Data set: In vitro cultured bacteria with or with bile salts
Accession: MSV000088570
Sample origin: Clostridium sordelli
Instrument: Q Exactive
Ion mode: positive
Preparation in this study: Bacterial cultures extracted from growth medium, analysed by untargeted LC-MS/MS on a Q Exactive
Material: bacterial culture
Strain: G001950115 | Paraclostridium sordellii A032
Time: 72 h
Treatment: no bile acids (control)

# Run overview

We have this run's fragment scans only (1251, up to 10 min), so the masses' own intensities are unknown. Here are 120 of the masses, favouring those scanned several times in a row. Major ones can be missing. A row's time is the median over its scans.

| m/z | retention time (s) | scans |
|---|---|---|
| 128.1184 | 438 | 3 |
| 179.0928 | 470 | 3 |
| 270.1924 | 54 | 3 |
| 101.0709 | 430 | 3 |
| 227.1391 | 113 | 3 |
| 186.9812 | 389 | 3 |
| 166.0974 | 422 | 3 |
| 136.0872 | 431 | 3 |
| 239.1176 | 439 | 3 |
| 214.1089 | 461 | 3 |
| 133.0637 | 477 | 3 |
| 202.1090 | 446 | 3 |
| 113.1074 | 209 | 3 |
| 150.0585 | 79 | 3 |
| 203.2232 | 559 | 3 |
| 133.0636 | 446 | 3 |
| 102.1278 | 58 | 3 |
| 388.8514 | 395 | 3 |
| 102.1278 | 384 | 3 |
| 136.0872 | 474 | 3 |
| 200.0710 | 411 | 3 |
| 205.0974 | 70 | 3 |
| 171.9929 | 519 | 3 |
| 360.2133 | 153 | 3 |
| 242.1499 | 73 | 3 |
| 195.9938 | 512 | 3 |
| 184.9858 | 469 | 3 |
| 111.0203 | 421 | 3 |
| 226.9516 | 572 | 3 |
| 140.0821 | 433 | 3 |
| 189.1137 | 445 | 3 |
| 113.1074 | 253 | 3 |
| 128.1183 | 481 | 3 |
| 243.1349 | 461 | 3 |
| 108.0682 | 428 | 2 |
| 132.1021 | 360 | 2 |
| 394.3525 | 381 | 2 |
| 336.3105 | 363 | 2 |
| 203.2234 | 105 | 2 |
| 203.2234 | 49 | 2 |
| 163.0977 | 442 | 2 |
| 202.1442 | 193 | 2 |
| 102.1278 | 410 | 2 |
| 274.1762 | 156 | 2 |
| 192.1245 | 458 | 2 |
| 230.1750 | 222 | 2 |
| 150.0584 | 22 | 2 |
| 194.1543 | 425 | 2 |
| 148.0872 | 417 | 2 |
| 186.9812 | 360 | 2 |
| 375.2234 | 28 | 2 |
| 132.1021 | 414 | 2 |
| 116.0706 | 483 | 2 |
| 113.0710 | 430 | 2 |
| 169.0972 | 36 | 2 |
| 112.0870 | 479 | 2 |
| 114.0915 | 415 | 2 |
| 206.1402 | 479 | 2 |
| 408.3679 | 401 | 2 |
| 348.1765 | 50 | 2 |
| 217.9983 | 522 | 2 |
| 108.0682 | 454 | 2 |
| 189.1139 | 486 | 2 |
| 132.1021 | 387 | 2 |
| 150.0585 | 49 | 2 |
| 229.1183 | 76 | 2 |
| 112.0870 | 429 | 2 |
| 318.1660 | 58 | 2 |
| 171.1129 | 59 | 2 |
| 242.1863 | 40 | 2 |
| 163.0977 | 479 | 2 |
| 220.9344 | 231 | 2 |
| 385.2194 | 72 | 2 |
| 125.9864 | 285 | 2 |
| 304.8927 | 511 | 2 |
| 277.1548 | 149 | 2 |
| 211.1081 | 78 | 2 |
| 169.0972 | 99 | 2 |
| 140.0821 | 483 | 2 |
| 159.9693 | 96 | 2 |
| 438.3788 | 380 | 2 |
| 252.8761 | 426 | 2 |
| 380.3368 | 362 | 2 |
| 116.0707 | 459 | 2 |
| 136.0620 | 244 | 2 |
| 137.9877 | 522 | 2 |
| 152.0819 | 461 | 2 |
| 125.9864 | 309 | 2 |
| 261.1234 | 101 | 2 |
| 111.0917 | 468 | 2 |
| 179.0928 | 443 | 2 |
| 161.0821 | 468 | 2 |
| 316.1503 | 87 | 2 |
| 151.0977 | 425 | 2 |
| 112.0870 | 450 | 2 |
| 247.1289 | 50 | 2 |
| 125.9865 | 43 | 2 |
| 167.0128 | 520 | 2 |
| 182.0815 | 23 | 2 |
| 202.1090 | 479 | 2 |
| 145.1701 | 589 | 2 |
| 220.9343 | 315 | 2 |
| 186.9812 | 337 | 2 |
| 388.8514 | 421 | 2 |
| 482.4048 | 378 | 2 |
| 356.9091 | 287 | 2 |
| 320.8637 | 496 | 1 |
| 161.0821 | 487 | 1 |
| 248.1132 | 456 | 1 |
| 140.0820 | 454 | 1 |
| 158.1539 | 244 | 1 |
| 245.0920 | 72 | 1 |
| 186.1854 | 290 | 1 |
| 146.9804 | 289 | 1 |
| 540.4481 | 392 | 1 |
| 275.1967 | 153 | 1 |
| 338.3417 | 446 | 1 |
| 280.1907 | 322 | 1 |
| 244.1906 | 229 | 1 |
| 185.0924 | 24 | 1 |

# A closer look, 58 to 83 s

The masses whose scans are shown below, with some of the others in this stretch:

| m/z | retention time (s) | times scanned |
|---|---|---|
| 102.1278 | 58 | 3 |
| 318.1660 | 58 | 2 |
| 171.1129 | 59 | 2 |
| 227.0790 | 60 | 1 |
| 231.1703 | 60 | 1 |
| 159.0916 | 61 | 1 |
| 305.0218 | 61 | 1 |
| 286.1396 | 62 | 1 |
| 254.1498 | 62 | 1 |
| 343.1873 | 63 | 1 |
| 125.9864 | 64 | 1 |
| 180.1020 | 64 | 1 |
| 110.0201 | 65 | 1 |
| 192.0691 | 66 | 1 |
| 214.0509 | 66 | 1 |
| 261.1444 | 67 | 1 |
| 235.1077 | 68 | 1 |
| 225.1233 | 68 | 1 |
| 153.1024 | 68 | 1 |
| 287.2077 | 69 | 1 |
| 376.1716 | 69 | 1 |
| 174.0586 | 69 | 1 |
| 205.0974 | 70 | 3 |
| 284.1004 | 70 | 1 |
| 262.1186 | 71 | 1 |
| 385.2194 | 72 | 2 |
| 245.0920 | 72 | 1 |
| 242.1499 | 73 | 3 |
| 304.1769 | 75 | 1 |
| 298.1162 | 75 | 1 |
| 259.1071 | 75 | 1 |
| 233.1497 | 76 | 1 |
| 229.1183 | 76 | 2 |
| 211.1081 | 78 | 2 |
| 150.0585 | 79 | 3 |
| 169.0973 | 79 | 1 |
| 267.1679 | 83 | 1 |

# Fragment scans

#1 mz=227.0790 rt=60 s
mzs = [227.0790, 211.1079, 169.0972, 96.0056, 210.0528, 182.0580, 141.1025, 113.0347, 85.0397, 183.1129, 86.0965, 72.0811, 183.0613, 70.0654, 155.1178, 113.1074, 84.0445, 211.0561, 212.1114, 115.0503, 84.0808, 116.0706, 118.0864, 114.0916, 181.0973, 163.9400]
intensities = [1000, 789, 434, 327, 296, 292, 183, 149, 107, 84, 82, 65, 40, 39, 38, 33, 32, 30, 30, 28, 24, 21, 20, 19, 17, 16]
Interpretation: Ion formula C11H12N2NaO2+; adduct and structure open. This ion alone may not settle the call.

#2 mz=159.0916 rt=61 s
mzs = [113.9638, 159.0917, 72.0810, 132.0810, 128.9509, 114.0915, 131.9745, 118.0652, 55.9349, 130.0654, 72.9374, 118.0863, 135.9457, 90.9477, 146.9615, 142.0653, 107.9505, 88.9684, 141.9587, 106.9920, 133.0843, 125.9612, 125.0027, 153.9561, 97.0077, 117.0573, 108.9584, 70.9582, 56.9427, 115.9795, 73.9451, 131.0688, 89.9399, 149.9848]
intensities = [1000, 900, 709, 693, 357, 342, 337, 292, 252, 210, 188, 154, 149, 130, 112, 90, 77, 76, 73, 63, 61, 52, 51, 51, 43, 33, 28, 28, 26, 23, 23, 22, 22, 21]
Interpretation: Tentative composition C10H11N2+. Much of the strong signal is not assigned to this ion.

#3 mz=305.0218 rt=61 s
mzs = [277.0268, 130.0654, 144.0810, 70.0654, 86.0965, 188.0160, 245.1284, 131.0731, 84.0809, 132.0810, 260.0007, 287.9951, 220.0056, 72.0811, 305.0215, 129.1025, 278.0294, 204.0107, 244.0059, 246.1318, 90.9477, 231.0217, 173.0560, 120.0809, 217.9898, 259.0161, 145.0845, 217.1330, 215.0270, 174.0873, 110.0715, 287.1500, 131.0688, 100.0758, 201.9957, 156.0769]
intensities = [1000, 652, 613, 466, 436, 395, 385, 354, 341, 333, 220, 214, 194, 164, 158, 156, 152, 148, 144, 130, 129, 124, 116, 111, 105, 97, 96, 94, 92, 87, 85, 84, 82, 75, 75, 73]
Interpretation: Reads as iron adduct ion (FeC12H13N2O4+). A better scan would help confirm this.

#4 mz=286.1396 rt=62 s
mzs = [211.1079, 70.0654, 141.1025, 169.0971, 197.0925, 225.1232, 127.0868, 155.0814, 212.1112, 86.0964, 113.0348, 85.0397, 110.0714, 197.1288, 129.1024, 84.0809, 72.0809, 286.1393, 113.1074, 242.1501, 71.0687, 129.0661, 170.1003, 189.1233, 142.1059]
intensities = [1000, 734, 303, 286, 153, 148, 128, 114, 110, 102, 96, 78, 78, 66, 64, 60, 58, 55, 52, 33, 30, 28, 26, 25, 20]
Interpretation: Likely formula C12H19N3O5 ([M+H]+, ion C12H20N3O5+). Class: Carboxylic acids and derivatives.
Peak formulas, by exact mass: 70.0654 C4H8N+; 72.0809 C4H10N+; 84.0809 C5H10N+; 85.0397 C3H5N2O+; 86.0964 C5H12N+; 110.0714 C5H8N3+ (C7H12O5 lost); 113.0348 C4H5N2O2+ (C8H15NO3 lost); 113.1074 C6H13N2+ (C6H7NO5 lost); 127.0868 C6H11N2O+ (C6H9NO4 lost); 129.1024 C6H13N2O+ (C6H7NO4 lost); 141.1025 C7H13N2O+ (C5H7NO4 lost); 155.0814 C7H11N2O2+ (C5H9NO3 lost); 169.0971 C8H13N2O2+ (C4H7NO3 lost); 197.0925 C9H13N2O3+ (C3H7NO2 lost); 197.1288 C10H17N2O2+ (C2H3NO3 lost); 211.1079 C10H15N2O3+ (C2H5NO2 lost); 225.1232 C11H17N2O3+ (CH3NO2 lost); 286.1393 C12H20N3O5+ (precursor)

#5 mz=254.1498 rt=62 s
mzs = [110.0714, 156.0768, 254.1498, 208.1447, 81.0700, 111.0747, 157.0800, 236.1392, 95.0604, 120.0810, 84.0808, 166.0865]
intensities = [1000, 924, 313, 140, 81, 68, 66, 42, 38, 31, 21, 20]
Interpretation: [M+H]+ of C12H19N3O3: 2-(hexanoylamino)-3-(1H-imidazol-5-yl)propanoic acid, CCCCCC(=O)NC(Cc1cnc[nH]1)C(=O)O, or an isomer much like it. Class: Carboxylic acids and derivatives.
Structure candidates for C12H19N3O3 [M+H]+, most likely first: 2-(hexanoylamino)-3-(1H-imidazol-5-yl)propanoic acid, CCCCCC(=O)NC(Cc1cnc[nH]1)C(=O)O (37%); His-C6:0, CCCCCC(=O)NC(Cc1ncc[nH]1)C(=O)O (4%); something else (59%)
Peak formulas, by exact mass: 81.0700 C6H9+ (C6H11N3O3 lost); 110.0714 C5H8N3+ (C7H12O3 lost); 156.0768 C6H10N3O2+ (C6H10O lost); 208.1447 C11H18N3O+ (CH2O2 lost); 236.1392 C12H18N3O2+ (H2O lost); 254.1498 C12H20N3O3+ (precursor)

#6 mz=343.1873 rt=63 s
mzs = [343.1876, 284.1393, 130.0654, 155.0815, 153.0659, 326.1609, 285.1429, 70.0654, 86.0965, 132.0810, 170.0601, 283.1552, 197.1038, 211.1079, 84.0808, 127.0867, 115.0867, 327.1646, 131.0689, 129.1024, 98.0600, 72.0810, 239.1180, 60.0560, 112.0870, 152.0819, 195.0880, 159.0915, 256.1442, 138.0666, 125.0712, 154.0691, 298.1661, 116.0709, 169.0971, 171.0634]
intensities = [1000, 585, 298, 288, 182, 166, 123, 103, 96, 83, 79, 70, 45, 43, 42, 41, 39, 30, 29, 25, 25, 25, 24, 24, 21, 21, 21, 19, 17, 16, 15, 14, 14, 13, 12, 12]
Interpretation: [M+H]+ of C17H22N6O2; a weak lead is NC(N)=NCCCC1NC(=O)C(Cc2c[nH]c3ccccc23)NC1=O or something close to it.
Peak formulas, by exact mass: 70.0654 C4H8N+; 72.0810 C4H10N+; 84.0808 C5H10N+; 86.0965 C5H12N+; 98.0600 C5H8NO+; 115.0867 C5H11N2O+; 127.0867 C6H11N2O+; 129.1024 C6H13N2O+; 130.0654 C9H8N+; 132.0810 C9H10N+; 153.0659 C7H9N2O2+ (C10H14N4 lost); 155.0815 C7H11N2O2+ (C10H12N4 lost); 170.0601 C11H8NO+ (C6H15N5O lost); 197.1038 C8H13N4O2+ (C9H10N2 lost); 239.1180 C15H15N2O+ (C2H8N4O lost); 283.1552 C16H19N4O+ (CH4N2O lost); 284.1393 C16H18N3O2+ (CH5N3 lost); 326.1609 C17H20N5O2+ (NH3 lost); 343.1876 C17H23N6O2+ (precursor)

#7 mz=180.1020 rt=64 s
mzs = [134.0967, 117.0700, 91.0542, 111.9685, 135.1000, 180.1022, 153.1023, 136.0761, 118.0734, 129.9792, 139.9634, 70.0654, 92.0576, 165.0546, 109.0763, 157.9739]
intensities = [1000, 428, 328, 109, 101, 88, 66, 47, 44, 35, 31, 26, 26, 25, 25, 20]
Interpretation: Likely Homophenylalanine, NC(CCc1ccccc1)C(=O)O (C10H13NO2, [M+H]+).
Structure candidates for C10H13NO2 [M+H]+, most likely first: Homophenylalanine, NC(CCc1ccccc1)C(=O)O (79%); something else (21%)
Peak formulas, by exact mass: 91.0542 C7H7+ benzyl/tropylium; 117.0700 C9H9+ (CH5NO2 lost); 134.0967 C9H12N+ (CH2O2 lost); 136.0761 C8H10NO+ (C2H4O lost); 180.1022 C10H14NO2+ (precursor)

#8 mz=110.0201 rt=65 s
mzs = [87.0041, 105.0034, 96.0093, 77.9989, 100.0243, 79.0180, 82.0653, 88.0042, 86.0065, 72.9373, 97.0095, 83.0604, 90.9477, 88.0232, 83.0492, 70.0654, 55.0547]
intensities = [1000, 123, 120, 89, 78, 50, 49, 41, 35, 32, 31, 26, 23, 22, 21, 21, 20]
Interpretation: Likely inorganic or metal-containing ion. A better scan would help confirm this.

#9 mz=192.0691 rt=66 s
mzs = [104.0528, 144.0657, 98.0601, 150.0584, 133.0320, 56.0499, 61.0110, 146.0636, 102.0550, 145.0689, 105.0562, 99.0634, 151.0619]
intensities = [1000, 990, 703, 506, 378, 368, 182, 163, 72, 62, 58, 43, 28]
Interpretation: [M+H]+, C7H13NO3S, CSCCC(NC(C)=O)C(=O)O, N-acetyl-dl-methionine [level 2] Ambiguous: CCCC(=O)NC(CS)C(=O)O fits too.
Peak formulas, by exact mass: 56.0499 C3H6N+ (C4H8O3S lost); 61.0110 C2H5S+ (C5H9NO3 lost); 98.0601 C5H8NO+ (C2H6O2S lost); 102.0550 C4H8NO2+ (C3H6OS lost); 104.0528 C4H10NS+ (C3H4O3 lost); 133.0320 C5H9O2S+ (C2H5NO lost); 144.0657 C6H10NO3+ (CH4S lost); 146.0636 C6H12NOS+ (CH2O2 lost); 150.0584 C5H12NO2S+ (C2H2O lost)

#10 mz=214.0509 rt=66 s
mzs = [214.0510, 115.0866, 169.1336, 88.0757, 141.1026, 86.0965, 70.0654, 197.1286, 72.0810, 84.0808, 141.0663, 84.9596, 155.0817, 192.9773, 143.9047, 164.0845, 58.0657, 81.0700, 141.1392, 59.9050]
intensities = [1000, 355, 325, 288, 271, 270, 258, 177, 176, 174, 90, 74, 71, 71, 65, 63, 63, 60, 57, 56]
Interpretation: Comes out with scan 9, and the two masses fit one molecule, C7H13NO3S, as [M+H]+ there and [M+Na]+ here. So this ion is probably C7H13NNaO3S+.

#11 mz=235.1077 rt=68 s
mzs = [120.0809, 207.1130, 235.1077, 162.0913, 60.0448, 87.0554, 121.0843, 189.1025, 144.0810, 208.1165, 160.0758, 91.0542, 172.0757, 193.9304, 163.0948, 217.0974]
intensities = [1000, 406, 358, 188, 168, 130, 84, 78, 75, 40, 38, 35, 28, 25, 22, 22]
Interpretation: [M+H]+ of C12H14N2O3; a weak lead is CYCLO(-PHE-SER), O=C1NC(Cc2ccccc2)C(=O)NC1CO or something close to it.
Peak formulas, by exact mass: 60.0448 C2H6NO+ (C10H9NO2 lost); 87.0554 C3H7N2O+ (C9H8O2 lost); 120.0809 C8H10N+ (C4H5NO3 lost); 144.0810 C10H10N+ (C2H5NO3 lost); 162.0913 C10H12NO+ (C2H3NO2 lost); 189.1025 C11H13N2O+ (CH2O2 lost); 207.1130 C11H15N2O2+ (CO lost); 235.1077 C12H15N2O3+ (precursor)

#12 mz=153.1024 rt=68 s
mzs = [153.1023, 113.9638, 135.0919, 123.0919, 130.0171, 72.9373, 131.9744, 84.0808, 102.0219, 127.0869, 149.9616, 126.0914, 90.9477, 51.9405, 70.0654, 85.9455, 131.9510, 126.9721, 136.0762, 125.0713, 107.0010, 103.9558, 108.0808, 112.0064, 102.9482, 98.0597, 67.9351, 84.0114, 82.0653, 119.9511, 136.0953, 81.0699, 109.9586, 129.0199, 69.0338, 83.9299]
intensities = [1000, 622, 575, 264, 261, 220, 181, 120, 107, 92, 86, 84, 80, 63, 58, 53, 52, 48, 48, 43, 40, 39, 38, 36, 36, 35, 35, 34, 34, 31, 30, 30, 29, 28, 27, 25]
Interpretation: Ion formula C8H13N2O+; adduct and structure open.

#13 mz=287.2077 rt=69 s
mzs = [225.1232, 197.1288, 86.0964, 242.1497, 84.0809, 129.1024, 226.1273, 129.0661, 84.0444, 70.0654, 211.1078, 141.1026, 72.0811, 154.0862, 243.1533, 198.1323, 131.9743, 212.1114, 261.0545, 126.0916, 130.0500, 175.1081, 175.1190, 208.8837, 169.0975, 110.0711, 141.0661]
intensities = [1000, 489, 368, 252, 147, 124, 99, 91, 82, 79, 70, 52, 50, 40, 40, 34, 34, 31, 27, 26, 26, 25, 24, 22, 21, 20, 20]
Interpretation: Losses from the precursor: C2H7N to 242.1497. By mass alone: 141.1026 C7H13N2O+, 129.1024 C6H13N2O+, 129.0661 C5H9N2O2+, 86.0964 C5H12N+, 84.0809 C5H10N+, 84.0444 C4H6NO+, 70.0654 C4H8N+. Possible markers: 86.0964 (leucine or isoleucine immonium). Tentative formulas, best first: C13H27N4O3+, score 0.15. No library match.

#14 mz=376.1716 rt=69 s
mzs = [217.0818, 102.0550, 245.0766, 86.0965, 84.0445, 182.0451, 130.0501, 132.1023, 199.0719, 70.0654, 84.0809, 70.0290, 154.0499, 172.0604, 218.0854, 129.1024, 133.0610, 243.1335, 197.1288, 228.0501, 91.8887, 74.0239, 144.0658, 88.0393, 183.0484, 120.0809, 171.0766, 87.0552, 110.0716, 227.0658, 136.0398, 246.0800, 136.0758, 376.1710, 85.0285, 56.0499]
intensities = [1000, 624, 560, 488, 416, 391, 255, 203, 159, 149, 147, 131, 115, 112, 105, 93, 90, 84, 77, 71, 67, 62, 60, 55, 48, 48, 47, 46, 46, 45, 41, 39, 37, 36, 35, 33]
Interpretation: Likely formula C15H25N3O8 ([M+H]+, ion C15H26N3O8+).
Structure candidates for C15H25N3O8 [M+H]+, most likely first: Asp-Glu-Ile, CCC(C)C(NC(=O)C(CCC(=O)O)NC(=O)C(N)CC(=O)O)C(=O)O (9%); Asp-Glu-Leu, CC(C)CC(NC(=O)C(CCC(=O)O)NC(=O)C(N)CC(=O)O)C(=O)O (8%); something else (83%)
Peak formulas, by exact mass: 70.0290 C3H4NO+; 70.0654 C4H8N+; 74.0239 C2H4NO2+; 84.0445 C4H6NO+; 84.0809 C5H10N+; 86.0965 C5H12N+; 87.0552 C3H7N2O+; 88.0393 C3H6NO2+; 102.0550 C4H8NO2+; 110.0716 C5H8N3+; 120.0809 C8H10N+; 129.1024 C6H13N2O+; 130.0501 C5H8NO3+; 132.1023 C6H14NO2+; 133.0610 C4H9N2O3+; 136.0398 C7H6NO2+; 144.0658 C6H10NO3+; 154.0499 C7H8NO3+; 171.0766 C7H11N2O3+; 172.0604 C7H10NO4+; 182.0451 C8H8NO4+ (C7H18N2O4 lost); 197.1288 C10H17N2O2+ (C5H9NO6 lost); 199.0719 C8H11N2O4+ (C7H15NO4 lost); 217.0818 C8H13N2O5+ (C7H13NO3 lost); 227.0658 C9H11N2O5+ (C6H15NO3 lost); 228.0501 C9H10NO6+ (C6H16N2O2 lost); 243.1335 C11H19N2O4+ (C4H7NO4 lost); 245.0766 C9H13N2O6+ (C6H13NO2 lost); 376.1710 C15H26N3O8+ (precursor)

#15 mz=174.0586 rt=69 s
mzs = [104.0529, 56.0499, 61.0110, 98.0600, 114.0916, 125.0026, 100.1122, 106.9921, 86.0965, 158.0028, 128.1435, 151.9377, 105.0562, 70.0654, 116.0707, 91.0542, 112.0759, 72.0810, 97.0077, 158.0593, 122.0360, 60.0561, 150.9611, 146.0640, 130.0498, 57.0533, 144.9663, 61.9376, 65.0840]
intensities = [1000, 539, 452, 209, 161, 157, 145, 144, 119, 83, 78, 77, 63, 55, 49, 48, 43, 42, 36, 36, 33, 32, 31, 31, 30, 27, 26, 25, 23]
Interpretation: [M+H-H2O]+ of C7H13NO3S; best candidate, uncertain: N-acetyl-dl-methionine, CSCCC(NC(C)=O)C(=O)O.
Structure candidates for C7H13NO3S [M+H-H2O]+, most likely first: N-acetyl-dl-methionine, CSCCC(NC(C)=O)C(=O)O (53%); something else (47%)
Peak formulas, by exact mass: 56.0499 C3H6N+ (C4H6O2S lost); 61.0110 C2H5S+ (C5H7NO2 lost); 70.0654 C4H8N+ (C3H4O2S lost); 72.0810 C4H10N+ (C3H2O2S lost); 86.0965 C5H12N+ (C2O2S lost); 91.0542 C7H7+; 98.0600 C5H8NO+ (C2H4OS lost); 104.0529 C4H10NS+ (C3H2O2 lost); 112.0759 C6H10NO+ (CH2OS lost); 114.0916 C6H12NO+ (COS lost); 116.0707 C5H10NO2+ (C2H2S lost)

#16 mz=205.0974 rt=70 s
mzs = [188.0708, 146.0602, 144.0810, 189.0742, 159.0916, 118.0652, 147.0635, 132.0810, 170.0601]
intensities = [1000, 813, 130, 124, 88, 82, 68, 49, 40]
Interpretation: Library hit: Tryptophan; C11H12N2O2; [M+H]+; NC(Cc1c[nH]c2ccccc12)C(=O)O. Ambiguous: O=C(O)CNCc1c[nH]c2ccccc12 fits too.
Peak formulas, by exact mass: 118.0652 C8H8N+ (C3H5NO2 lost); 132.0810 C9H10N+ (C2H3NO2 lost); 144.0810 C10H10N+ (CH3NO2 lost); 146.0602 C9H8NO+ (C2H5NO lost); 159.0916 C10H11N2+ (CH2O2 lost); 170.0601 C11H8NO+ (H2O + NH3 lost); 188.0708 C11H10NO2+ (NH3 lost)

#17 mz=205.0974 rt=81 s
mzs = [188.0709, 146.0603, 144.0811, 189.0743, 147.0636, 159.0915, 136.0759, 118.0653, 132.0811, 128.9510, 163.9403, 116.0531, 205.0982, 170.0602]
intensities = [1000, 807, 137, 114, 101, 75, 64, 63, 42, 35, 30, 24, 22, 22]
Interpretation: Neutral formula C11H12N2O2 ([M+H]+); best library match Tryptophan, SMILES NC(Cc1c[nH]c2ccccc12)C(=O)O. Alternative with the same formula: O=C(O)CNCc1c[nH]c2ccccc12.
Peak formulas, by exact mass: 118.0653 C8H8N+ (C3H5NO2 lost); 132.0811 C9H10N+ (C2H3NO2 lost); 144.0811 C10H10N+ (CH3NO2 lost); 146.0603 C9H8NO+ (C2H5NO lost); 159.0915 C10H11N2+ (CH2O2 lost); 170.0602 C11H8NO+ (H2O + NH3 lost); 188.0709 C11H10NO2+ (NH3 lost); 205.0982 C11H13N2O2+ (precursor)

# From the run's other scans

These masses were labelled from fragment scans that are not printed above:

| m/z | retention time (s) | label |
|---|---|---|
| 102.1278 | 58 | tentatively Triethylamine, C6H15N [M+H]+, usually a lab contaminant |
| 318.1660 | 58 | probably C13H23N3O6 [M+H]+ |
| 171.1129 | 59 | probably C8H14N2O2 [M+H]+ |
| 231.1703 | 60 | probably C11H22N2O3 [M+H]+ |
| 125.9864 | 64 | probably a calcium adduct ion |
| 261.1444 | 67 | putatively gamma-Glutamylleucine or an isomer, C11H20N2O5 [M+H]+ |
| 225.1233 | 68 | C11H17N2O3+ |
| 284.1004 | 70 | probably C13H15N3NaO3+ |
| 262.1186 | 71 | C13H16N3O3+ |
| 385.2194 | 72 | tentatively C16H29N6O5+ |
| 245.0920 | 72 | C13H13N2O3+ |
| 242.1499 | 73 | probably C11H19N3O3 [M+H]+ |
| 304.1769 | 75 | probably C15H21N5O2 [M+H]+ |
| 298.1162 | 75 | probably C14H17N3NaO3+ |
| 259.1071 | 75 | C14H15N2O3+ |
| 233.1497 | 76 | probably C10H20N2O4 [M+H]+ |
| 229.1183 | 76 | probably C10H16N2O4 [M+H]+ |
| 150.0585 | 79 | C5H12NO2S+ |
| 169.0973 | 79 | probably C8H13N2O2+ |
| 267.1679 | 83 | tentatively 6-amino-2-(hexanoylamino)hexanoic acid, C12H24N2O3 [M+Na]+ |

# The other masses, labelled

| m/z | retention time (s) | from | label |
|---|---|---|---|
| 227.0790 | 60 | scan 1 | probably C11H12N2NaO2+ |
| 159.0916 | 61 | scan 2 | tentatively C10H11N2+ (the spectrum may be mixed) |
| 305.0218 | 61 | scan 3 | probably an iron adduct ion |
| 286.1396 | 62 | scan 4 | probably C12H19N3O5 [M+H]+ |
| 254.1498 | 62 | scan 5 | 2-(hexanoylamino)-3-(1H-imidazol-5-yl)propanoic acid or an isomer, C12H19N3O3 [M+H]+ |
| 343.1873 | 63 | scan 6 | tentatively NC(N)=NCCCC1NC(=O)C(Cc2c[nH]c3ccccc23)NC1=O or an isomer, C17H22N6O2 [M+H]+ |
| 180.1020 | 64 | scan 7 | likely Homophenylalanine, C10H13NO2 [M+H]+ |
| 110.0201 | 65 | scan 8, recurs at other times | probably an inorganic or metal-containing ion (perhaps background, or a peak's tail) |
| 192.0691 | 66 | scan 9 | putatively N-acetyl-dl-methionine or an isomer, C7H13NO3S [M+H]+ |
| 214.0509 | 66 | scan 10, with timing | probably [M+Na]+ of the molecule that gives 192.0691 (putatively N-acetyl-dl-methionine or an isomer) |
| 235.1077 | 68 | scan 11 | tentatively CYCLO(-PHE-SER) or an isomer, C12H14N2O3 [M+H]+ |
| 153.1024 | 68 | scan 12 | probably C8H13N2O+ |
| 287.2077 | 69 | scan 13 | unlabelled |
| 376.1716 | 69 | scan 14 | probably C15H25N3O8 [M+H]+ |
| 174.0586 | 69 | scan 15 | tentatively N-acetyl-dl-methionine, C7H13NO3S [M+H-H2O]+ |
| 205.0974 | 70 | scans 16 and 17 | putatively Tryptophan or an isomer, C11H12N2O2 [M+H]+ |
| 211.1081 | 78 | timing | probably [M+H-H2O]+ of the molecule that gives 229.1183 (C10H16N2O4) |

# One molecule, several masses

- At 66 s, 2 masses probably come from one molecule, putatively N-acetyl-dl-methionine or an isomer (C7H13NO3S): 192.0691 [M+H]+ and 214.0509 [M+Na]+.
- At 76 s, 2 masses probably come from one molecule, C10H16N2O4: 229.1183 [M+H]+ and 211.1081 [M+H-H2O]+.